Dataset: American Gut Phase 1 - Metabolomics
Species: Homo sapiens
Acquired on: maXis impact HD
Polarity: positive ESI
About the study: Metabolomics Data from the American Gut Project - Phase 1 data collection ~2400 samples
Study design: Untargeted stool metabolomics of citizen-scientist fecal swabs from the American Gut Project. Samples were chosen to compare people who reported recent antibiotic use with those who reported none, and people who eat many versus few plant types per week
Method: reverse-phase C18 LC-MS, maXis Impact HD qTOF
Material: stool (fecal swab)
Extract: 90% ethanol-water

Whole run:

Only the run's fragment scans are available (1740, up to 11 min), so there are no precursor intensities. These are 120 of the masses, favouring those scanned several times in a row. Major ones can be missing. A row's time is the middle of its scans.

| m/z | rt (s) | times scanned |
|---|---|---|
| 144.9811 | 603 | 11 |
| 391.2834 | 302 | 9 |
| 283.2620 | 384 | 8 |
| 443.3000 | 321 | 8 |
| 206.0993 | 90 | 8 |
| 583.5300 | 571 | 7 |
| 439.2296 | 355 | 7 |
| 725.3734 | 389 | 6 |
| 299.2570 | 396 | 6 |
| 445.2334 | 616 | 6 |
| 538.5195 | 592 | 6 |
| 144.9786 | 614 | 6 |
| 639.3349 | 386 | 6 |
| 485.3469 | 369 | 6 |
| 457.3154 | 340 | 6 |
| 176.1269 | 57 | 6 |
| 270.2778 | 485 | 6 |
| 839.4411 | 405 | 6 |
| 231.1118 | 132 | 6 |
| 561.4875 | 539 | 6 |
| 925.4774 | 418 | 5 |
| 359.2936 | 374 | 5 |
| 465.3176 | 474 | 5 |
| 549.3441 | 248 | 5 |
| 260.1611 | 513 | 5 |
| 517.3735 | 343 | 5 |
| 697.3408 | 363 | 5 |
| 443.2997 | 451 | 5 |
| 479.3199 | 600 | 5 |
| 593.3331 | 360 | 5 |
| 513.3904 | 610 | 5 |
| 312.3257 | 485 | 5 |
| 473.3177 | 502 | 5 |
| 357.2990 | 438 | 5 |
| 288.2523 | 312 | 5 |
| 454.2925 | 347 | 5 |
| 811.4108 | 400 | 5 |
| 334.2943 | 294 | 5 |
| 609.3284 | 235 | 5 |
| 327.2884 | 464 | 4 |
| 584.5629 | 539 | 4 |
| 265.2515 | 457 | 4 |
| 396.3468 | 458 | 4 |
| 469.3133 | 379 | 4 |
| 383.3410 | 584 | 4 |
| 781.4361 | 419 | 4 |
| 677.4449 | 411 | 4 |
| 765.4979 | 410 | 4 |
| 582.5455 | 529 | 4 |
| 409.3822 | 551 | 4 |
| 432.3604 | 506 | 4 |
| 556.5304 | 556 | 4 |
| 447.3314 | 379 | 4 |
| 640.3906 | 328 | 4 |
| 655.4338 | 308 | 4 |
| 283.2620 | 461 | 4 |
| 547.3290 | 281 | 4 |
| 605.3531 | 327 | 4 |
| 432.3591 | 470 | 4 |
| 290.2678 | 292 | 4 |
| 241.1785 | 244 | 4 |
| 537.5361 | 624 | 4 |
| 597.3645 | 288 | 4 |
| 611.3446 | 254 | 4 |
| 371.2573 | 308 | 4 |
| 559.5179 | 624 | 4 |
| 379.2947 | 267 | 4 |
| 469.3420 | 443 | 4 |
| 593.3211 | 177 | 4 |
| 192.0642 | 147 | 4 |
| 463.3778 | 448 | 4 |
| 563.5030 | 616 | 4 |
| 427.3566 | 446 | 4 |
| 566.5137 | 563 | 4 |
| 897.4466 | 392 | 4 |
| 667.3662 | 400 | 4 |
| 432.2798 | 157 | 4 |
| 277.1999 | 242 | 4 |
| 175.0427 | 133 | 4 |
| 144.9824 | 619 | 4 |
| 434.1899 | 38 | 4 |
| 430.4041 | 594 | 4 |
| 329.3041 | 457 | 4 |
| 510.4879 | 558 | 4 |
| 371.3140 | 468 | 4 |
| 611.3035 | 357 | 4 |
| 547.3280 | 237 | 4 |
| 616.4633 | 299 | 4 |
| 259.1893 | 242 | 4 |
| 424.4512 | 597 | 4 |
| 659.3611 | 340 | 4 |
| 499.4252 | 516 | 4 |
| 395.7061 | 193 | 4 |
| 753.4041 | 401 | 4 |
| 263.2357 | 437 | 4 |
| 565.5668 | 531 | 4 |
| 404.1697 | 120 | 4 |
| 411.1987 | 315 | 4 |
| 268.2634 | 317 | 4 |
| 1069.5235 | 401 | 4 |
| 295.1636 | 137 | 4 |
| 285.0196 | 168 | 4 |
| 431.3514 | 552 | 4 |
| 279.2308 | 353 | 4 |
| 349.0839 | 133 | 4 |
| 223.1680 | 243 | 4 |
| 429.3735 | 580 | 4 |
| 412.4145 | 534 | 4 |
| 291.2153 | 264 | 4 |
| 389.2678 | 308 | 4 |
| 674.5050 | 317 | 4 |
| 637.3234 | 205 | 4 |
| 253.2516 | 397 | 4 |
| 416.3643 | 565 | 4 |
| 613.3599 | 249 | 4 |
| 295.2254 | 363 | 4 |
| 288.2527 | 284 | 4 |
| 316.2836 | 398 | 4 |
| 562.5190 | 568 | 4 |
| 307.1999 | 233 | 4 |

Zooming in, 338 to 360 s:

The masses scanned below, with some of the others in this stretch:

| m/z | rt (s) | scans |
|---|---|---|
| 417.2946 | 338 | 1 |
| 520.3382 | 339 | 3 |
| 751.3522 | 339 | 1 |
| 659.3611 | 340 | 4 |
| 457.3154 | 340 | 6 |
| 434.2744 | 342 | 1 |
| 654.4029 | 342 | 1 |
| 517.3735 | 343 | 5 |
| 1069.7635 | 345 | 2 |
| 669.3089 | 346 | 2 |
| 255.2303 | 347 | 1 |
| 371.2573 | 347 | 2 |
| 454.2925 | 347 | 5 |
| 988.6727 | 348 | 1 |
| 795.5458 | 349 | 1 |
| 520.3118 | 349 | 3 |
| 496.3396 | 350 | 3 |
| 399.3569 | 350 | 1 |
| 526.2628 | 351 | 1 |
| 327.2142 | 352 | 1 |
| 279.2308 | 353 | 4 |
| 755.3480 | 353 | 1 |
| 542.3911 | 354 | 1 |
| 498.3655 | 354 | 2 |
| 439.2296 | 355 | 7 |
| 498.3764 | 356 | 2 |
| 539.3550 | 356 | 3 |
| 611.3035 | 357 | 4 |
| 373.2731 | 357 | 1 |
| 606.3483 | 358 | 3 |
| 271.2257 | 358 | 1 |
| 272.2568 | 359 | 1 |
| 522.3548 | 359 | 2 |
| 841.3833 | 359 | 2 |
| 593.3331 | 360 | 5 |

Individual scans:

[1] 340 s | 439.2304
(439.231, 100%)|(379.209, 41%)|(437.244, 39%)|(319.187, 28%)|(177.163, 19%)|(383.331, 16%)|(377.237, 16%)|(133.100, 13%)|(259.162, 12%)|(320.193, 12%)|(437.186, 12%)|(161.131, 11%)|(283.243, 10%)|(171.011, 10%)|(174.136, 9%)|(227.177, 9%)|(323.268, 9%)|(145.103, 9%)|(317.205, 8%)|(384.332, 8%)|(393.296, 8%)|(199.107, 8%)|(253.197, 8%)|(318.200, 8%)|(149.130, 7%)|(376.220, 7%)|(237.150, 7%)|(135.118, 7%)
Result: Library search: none. No formula scored well. Losses from the precursor: C2H4O2 to 379.209. Fragments with one fitting formula: 161.131 C12H17+, 133.100 C10H13+.

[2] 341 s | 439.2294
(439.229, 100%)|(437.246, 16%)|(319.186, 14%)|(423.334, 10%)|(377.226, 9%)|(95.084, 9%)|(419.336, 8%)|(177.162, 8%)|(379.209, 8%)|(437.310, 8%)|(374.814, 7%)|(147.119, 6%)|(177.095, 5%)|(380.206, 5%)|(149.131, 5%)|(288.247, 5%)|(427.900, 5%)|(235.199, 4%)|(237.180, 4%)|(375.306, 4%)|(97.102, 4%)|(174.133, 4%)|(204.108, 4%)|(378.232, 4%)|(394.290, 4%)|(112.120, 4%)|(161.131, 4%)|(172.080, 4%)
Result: Tentative composition C21H36NaO8+. A better scan would help confirm this.

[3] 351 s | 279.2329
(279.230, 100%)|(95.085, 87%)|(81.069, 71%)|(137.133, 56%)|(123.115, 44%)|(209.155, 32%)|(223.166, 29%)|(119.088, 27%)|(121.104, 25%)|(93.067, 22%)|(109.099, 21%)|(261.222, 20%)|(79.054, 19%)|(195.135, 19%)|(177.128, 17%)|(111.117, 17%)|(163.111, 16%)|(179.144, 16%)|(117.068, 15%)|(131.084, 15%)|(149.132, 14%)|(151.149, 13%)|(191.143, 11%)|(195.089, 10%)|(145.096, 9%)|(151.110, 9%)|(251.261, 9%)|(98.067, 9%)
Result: The ion is C18H31O2+. Estimated probability 1.00. Class: Fatty Acyls.
Assigned peaks: 79.054 C6H7+ | 81.069 C6H9+ (loss of C12H22O2) | 95.085 C7H11+ (loss of C11H20O2) | 109.099 C8H13+ (loss of C10H18O2) | 111.117 C8H15+ (loss of C10H16O2) | 117.068 C9H9+ | 131.084 C10H11+ | 149.132 C11H17+ (loss of C7H14O2) | 151.110 C10H15O+ (loss of C8H16O) | 163.111 C11H15O+ (loss of C7H16O) | 191.143 C13H19O+ (loss of C5H12O) | 195.135 C12H19O2+ (loss of C6H12) | 223.166 C14H23O2+ (loss of C4H8) | 279.230 precursor

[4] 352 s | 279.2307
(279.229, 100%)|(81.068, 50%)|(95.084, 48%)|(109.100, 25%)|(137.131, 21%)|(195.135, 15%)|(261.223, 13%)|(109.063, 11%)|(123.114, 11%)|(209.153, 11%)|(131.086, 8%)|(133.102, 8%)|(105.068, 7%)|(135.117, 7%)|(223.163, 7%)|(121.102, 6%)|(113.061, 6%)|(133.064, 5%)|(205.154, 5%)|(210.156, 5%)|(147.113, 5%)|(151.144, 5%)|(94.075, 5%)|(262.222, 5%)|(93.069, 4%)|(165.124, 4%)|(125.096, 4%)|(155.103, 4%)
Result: Likely the lipid FA 18:3 (C18H30O2, [M+H]+). Estimated probability 0.79.
Assigned peaks: 81.068 C6H9+ (loss of C12H22O2) | 93.069 C7H9+ (loss of C11H22O2) | 95.084 C7H11+ (loss of C11H20O2) | 105.068 C8H9+ (loss of C10H22O2) | 109.063 C7H9O+ (loss of C11H22O) | 109.100 C8H13+ (loss of C10H18O2) | 125.096 C8H13O+ (loss of C10H18O) | 131.086 C10H11+ | 133.064 C9H9O+ | 137.131 C10H17+ (loss of C8H14O2) | 209.153 C13H21O2+ (loss of C5H10) | 279.229 precursor

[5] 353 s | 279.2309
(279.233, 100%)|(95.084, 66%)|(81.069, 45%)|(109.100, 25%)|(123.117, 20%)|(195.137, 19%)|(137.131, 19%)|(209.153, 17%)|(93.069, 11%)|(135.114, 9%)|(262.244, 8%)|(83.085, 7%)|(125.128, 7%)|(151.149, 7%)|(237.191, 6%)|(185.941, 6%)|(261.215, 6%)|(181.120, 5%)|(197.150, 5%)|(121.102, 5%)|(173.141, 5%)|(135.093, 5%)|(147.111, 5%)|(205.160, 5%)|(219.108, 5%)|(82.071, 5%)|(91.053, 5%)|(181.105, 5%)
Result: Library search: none. Candidate ion formulas, none certain: C18H31O2+ 0.77. Under C18H31O2+: peaks explained: 209.153 C13H21O2+, 195.137 C12H19O2+, 181.120 C11H17O2+, 137.131 C10H17+, 123.117 C9H15+, 121.102 C9H13+, 109.100 C8H13+, 95.084 C7H11+, 93.069 C7H9+, 91.053 C7H7+, 83.085 C6H11+, 81.069 C6H9+.

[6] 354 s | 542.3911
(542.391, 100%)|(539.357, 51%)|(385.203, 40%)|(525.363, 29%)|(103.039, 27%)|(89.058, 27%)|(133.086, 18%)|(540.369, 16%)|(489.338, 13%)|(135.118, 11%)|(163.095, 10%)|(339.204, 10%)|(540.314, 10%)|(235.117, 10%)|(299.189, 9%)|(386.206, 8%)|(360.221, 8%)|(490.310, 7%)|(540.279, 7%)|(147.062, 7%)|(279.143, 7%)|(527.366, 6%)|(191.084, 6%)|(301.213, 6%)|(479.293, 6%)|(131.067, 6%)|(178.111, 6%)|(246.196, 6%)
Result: Likely formula C26H52O10 ([M+NH4]+, ion C26H56NO10+). A better scan would help confirm this. Estimated probability 0.72.
Assigned peaks: 89.058 C4H9O2+ | 103.039 C4H7O3+ | 133.086 C6H13O3+ | 163.095 C7H15O4+ | 191.084 C15H11+ | 235.117 C10H19O6+ | 279.143 C12H23O7+ | 385.203 C16H33O10+ (loss of C10H23N) | 489.338 C26H49O8+ (loss of 2 H2O + NH3) | 525.363 C26H53O10+ (loss of NH3) | 542.391 precursor
Chance of each structure for C26H52O10 [M+NH4]+: CCCCCCCCCCOCCOCCOCCOCCOCCOCCOCCOCC(=O)O (0.51) | other (0.49)

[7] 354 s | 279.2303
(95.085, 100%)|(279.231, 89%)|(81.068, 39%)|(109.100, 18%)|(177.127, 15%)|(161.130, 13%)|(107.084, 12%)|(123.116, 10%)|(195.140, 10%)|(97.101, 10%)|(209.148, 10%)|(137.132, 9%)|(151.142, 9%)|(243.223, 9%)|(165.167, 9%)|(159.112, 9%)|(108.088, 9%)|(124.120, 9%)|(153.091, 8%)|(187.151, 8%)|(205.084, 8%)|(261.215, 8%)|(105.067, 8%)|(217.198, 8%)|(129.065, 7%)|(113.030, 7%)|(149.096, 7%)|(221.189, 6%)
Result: The ion is C18H31O2+. Estimated probability 0.99.
Assigned peaks: 95.085 C7H11+ (loss of C11H20O2) | 97.101 C7H13+ (loss of C11H18O2) | 107.084 C8H11+ (loss of C10H20O2) | 109.100 C8H13+ (loss of C10H18O2) | 123.116 C9H15+ (loss of C9H16O2) | 137.132 C10H17+ (loss of C8H14O2) | 149.096 C10H13O+ (loss of C8H18O) | 161.130 C12H17+ (loss of C6H14O2) | 177.127 C12H17O+ (loss of C6H14O) | 221.189 C15H25O+ (loss of C3H6O) | 279.231 precursor

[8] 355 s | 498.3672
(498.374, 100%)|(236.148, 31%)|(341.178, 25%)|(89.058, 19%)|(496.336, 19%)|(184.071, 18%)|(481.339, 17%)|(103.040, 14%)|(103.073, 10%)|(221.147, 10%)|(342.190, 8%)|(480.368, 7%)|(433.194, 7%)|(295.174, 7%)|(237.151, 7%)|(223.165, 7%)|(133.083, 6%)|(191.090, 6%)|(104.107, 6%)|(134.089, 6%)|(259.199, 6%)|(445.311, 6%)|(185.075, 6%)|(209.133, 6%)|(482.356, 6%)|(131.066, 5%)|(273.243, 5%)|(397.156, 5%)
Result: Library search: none. No formula scored well. Losses from the precursor: NH3 to 481.339. Fragments with one fitting formula: 104.107 C5H14NO+, 89.058 C4H9O2+. Often a marker: 104.107 (choline), 89.058 (polyethylene glycol unit); isomers are possible.

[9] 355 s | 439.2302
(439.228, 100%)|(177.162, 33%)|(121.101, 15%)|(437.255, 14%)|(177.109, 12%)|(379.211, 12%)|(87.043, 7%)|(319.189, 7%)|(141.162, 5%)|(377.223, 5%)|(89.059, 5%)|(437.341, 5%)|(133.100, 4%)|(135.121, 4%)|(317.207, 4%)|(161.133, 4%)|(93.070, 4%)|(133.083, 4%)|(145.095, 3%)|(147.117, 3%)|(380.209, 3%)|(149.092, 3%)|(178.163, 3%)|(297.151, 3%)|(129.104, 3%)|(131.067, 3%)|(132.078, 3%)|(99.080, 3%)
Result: Tentative composition C21H36NaO8+. A better scan would help confirm this. Estimated probability 0.88.
Assigned peaks: 87.043 C4H7O2+ | 89.059 C4H9O2+ | 93.070 C7H9+ | 99.080 C6H11O+ | 121.101 C9H13+ | 133.100 C10H13+ | 141.162 C10H21+ | 147.117 C11H15+ | 149.092 C8H14NaO+ | 177.162 C13H21+ | 297.151 C12H25O8+ (loss of C9H11Na) | 319.189 C19H27O4+ | 379.211 C21H31O6+ | 439.228 precursor

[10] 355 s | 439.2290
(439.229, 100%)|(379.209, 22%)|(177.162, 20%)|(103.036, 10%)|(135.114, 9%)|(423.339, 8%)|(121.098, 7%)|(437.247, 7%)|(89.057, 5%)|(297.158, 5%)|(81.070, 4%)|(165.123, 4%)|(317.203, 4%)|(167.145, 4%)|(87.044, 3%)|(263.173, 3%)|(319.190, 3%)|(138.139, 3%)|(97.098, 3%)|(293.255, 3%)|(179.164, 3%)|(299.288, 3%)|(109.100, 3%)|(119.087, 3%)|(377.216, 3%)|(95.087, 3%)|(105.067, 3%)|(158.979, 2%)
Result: Tentative composition C21H36NaO8+. Estimated probability 0.80.
Assigned peaks: 81.070 C6H9+ | 87.044 C4H7O2+ | 109.100 C8H13+ | 165.123 C9H18NaO+ | 177.162 C13H21+ | 319.190 C19H27O4+ | 377.216 C18H33O8+ (loss of C3H3Na) | 439.229 precursor

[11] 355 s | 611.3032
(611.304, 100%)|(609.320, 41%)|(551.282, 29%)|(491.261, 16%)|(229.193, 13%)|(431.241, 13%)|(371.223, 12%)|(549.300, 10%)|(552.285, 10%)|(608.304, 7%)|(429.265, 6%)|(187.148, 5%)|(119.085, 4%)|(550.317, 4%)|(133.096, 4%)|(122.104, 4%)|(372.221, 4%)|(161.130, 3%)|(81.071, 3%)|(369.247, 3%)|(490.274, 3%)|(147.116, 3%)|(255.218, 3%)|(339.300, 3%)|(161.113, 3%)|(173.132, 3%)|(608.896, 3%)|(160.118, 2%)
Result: Tentative composition C29H48NaO12+. A better scan would help confirm this. Estimated probability 0.80.
Assigned peaks: 119.085 C9H11+ | 147.116 C11H15+ | 173.132 C13H17+ | 369.247 C17H37O8+ | 371.223 C16H35O9+ | 429.265 C19H41O10+ (loss of C10H7NaO2) | 549.300 C28H46NaO9+ (loss of CH2O3) | 611.304 precursor

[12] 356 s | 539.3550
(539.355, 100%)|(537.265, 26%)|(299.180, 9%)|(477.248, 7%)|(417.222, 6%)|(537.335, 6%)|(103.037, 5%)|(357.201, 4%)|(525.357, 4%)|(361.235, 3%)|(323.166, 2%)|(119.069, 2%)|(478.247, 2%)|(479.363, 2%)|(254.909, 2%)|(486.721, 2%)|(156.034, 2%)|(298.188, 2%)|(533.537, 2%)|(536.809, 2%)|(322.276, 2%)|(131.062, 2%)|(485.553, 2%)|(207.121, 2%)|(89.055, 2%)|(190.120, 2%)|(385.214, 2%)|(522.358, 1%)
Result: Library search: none. No formula scored well. Fragments with one fitting formula: 119.069 C5H11O3+, 103.037 C4H7O3+.

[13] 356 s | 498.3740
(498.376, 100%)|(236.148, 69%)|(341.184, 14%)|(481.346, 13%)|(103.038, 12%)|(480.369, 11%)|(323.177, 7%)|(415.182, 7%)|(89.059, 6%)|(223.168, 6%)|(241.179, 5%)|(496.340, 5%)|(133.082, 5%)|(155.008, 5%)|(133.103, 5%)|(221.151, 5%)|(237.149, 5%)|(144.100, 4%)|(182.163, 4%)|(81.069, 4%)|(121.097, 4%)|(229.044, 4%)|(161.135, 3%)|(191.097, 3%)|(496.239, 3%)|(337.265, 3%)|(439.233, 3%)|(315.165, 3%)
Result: Tentative composition C28H52NO6+. A better scan would help confirm this. Estimated probability 0.77.
Assigned peaks: 81.069 C6H9+ | 103.038 C4H7O3+ | 144.100 C7H14NO2+ | 221.151 C14H21O2+ | 223.168 C14H23O2+ | 236.148 C10H22NO5+ | 241.179 C14H25O3+ | 481.346 C28H49O6+ (loss of NH3) | 498.376 precursor

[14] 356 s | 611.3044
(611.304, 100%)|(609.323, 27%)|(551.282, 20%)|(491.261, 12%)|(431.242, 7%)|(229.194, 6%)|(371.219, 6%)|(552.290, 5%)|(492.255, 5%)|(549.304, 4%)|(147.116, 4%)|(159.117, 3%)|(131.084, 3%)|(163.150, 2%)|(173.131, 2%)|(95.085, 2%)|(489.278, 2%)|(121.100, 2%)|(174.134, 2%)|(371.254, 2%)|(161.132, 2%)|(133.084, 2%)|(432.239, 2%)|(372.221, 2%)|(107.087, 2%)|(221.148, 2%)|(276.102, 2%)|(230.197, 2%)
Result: Tentative composition C29H48NaO12+. A better scan would help confirm this. Estimated probability 0.81.
Assigned peaks: 95.085 C7H11+ | 121.100 C9H13+ | 131.084 C10H11+ | 133.084 C6H13O3+ | 147.116 C11H15+ | 159.117 C12H15+ | 161.132 C12H17+ | 173.131 C13H17+ | 221.148 C12H22NaO2+ | 229.194 C17H25+ | 371.219 C21H32NaO4+ | 431.242 C18H39O11+ (loss of C11H9NaO) | 611.304 precursor

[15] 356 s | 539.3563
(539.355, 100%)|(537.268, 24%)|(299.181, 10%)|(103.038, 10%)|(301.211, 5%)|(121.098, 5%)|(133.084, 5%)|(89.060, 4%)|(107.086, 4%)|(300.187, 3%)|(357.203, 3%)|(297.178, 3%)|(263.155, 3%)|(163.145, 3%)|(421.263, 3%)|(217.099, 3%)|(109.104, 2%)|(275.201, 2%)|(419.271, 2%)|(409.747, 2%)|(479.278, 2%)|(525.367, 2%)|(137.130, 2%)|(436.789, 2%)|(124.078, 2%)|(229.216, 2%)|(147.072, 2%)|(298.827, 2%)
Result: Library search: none. No formula scored well. Fragments with one fitting formula: 107.086 C8H11+, 103.038 C4H7O3+, 89.060 C4H9O2+. Often a marker: 89.060 (polyethylene glycol unit); isomers are possible.

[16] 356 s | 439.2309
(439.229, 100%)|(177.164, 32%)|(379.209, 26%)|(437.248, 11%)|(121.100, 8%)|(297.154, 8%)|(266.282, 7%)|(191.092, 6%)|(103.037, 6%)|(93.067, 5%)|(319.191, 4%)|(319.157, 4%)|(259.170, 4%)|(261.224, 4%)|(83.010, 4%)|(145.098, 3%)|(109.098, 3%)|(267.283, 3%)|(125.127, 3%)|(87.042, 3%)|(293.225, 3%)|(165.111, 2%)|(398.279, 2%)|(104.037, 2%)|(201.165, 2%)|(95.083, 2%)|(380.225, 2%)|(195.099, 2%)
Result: Tentative composition C21H36NaO8+. A better scan would help confirm this. Estimated probability 0.84.
Assigned peaks: 83.010 C2H4NaO2+ | 103.037 C4H7O3+ | 121.100 C9H13+ | 165.111 C7H17O4+ | 177.164 C13H21+ | 297.154 C12H25O8+ (loss of C9H11Na) | 379.209 C21H31O6+ | 439.229 precursor

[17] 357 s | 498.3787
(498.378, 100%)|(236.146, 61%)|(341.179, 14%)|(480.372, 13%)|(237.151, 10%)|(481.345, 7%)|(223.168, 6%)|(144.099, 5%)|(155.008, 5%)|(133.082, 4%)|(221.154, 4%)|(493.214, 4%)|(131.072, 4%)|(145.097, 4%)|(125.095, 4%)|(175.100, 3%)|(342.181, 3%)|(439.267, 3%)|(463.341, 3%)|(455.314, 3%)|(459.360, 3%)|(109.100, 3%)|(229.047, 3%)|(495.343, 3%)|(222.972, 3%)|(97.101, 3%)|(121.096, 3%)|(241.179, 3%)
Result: Level 3: LDGTS 18:2 | C28H51NO6 | [M+H]+.
Assigned peaks: 97.101 C7H13+ | 109.100 C8H13+ | 125.095 C8H13O+ | 221.154 C14H21O2+ | 223.168 C14H23O2+ | 236.146 C10H22NO5+ | 241.179 C14H25O3+ | 463.341 C28H47O5+ (loss of H2O + NH3) | 481.345 C28H49O6+ (loss of NH3) | 498.378 precursor

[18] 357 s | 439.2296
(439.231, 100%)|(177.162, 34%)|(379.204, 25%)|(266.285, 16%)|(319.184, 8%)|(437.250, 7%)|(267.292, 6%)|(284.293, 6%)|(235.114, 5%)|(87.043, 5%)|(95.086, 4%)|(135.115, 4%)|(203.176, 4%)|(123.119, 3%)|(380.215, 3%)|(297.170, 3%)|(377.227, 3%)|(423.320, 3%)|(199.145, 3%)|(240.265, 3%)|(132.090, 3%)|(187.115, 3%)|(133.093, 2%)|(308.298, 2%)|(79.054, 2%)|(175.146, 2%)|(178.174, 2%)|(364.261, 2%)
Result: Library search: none. No formula scored well. Fragments with one fitting formula: 95.086 C7H11+, 87.043 C4H7O2+, 79.054 C6H7+.

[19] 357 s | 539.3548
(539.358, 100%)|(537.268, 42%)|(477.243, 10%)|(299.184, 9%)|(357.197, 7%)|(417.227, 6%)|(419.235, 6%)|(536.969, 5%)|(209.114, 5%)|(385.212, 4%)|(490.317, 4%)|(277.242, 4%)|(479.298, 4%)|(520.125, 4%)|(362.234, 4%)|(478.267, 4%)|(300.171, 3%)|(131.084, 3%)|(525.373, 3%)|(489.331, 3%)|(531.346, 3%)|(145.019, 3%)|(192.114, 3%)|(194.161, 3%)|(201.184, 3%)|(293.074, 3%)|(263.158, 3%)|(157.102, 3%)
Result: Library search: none. No formula scored well.

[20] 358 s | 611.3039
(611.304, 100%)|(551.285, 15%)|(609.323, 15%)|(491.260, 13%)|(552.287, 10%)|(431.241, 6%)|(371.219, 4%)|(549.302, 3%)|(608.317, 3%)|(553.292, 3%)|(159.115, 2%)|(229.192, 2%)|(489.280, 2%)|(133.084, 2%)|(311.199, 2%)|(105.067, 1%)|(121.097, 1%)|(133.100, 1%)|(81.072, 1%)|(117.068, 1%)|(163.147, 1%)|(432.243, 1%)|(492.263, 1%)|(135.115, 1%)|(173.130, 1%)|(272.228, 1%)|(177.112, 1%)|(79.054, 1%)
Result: Tentative composition C29H48NaO12+. A better scan would help confirm this. Estimated probability 0.82.
Assigned peaks: 79.054 C6H7+ | 117.068 C9H9+ | 133.084 C6H13O3+ | 133.100 C10H13+ | 135.115 C10H15+ | 159.115 C12H15+ | 163.147 C12H19+ | 177.112 C8H17O4+ | 311.199 C21H27O2+ | 371.219 C21H32NaO4+ | 549.302 C28H46NaO9+ (loss of CH2O3) | 551.285 C29H43O10+ | 611.304 precursor

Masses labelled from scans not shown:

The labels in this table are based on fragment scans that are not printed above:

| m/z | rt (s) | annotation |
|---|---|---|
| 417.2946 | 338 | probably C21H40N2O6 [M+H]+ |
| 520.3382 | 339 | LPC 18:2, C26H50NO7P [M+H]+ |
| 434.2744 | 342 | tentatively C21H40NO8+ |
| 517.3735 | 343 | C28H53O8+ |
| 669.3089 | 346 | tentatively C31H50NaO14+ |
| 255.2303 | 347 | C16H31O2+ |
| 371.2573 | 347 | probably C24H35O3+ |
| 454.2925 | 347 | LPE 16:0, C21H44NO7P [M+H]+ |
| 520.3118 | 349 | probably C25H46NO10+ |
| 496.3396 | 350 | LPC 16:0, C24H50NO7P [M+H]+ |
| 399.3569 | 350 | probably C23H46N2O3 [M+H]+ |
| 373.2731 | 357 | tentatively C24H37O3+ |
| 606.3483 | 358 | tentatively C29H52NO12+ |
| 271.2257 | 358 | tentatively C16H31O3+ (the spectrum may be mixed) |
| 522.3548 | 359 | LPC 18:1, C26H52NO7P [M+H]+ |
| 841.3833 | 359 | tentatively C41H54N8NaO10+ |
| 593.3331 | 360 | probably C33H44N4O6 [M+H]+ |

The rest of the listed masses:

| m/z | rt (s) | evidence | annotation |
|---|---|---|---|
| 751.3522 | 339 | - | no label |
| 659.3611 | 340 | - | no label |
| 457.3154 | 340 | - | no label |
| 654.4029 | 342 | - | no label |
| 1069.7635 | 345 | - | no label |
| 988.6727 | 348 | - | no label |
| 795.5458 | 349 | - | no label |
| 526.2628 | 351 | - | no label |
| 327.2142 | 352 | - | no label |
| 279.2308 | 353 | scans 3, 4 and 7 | likely FA 18:3, C18H30O2 [M+H]+ |
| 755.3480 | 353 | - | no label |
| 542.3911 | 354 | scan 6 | probably C26H52O10 [M+NH4]+ |
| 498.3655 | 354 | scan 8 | no label |
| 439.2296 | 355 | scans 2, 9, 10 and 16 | tentatively C21H36NaO8+ |
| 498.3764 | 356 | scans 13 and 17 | LDGTS 18:2, C28H51NO6 [M+H]+ |
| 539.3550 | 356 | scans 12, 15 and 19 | no label |
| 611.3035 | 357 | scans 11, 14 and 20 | tentatively C29H48NaO12+ |
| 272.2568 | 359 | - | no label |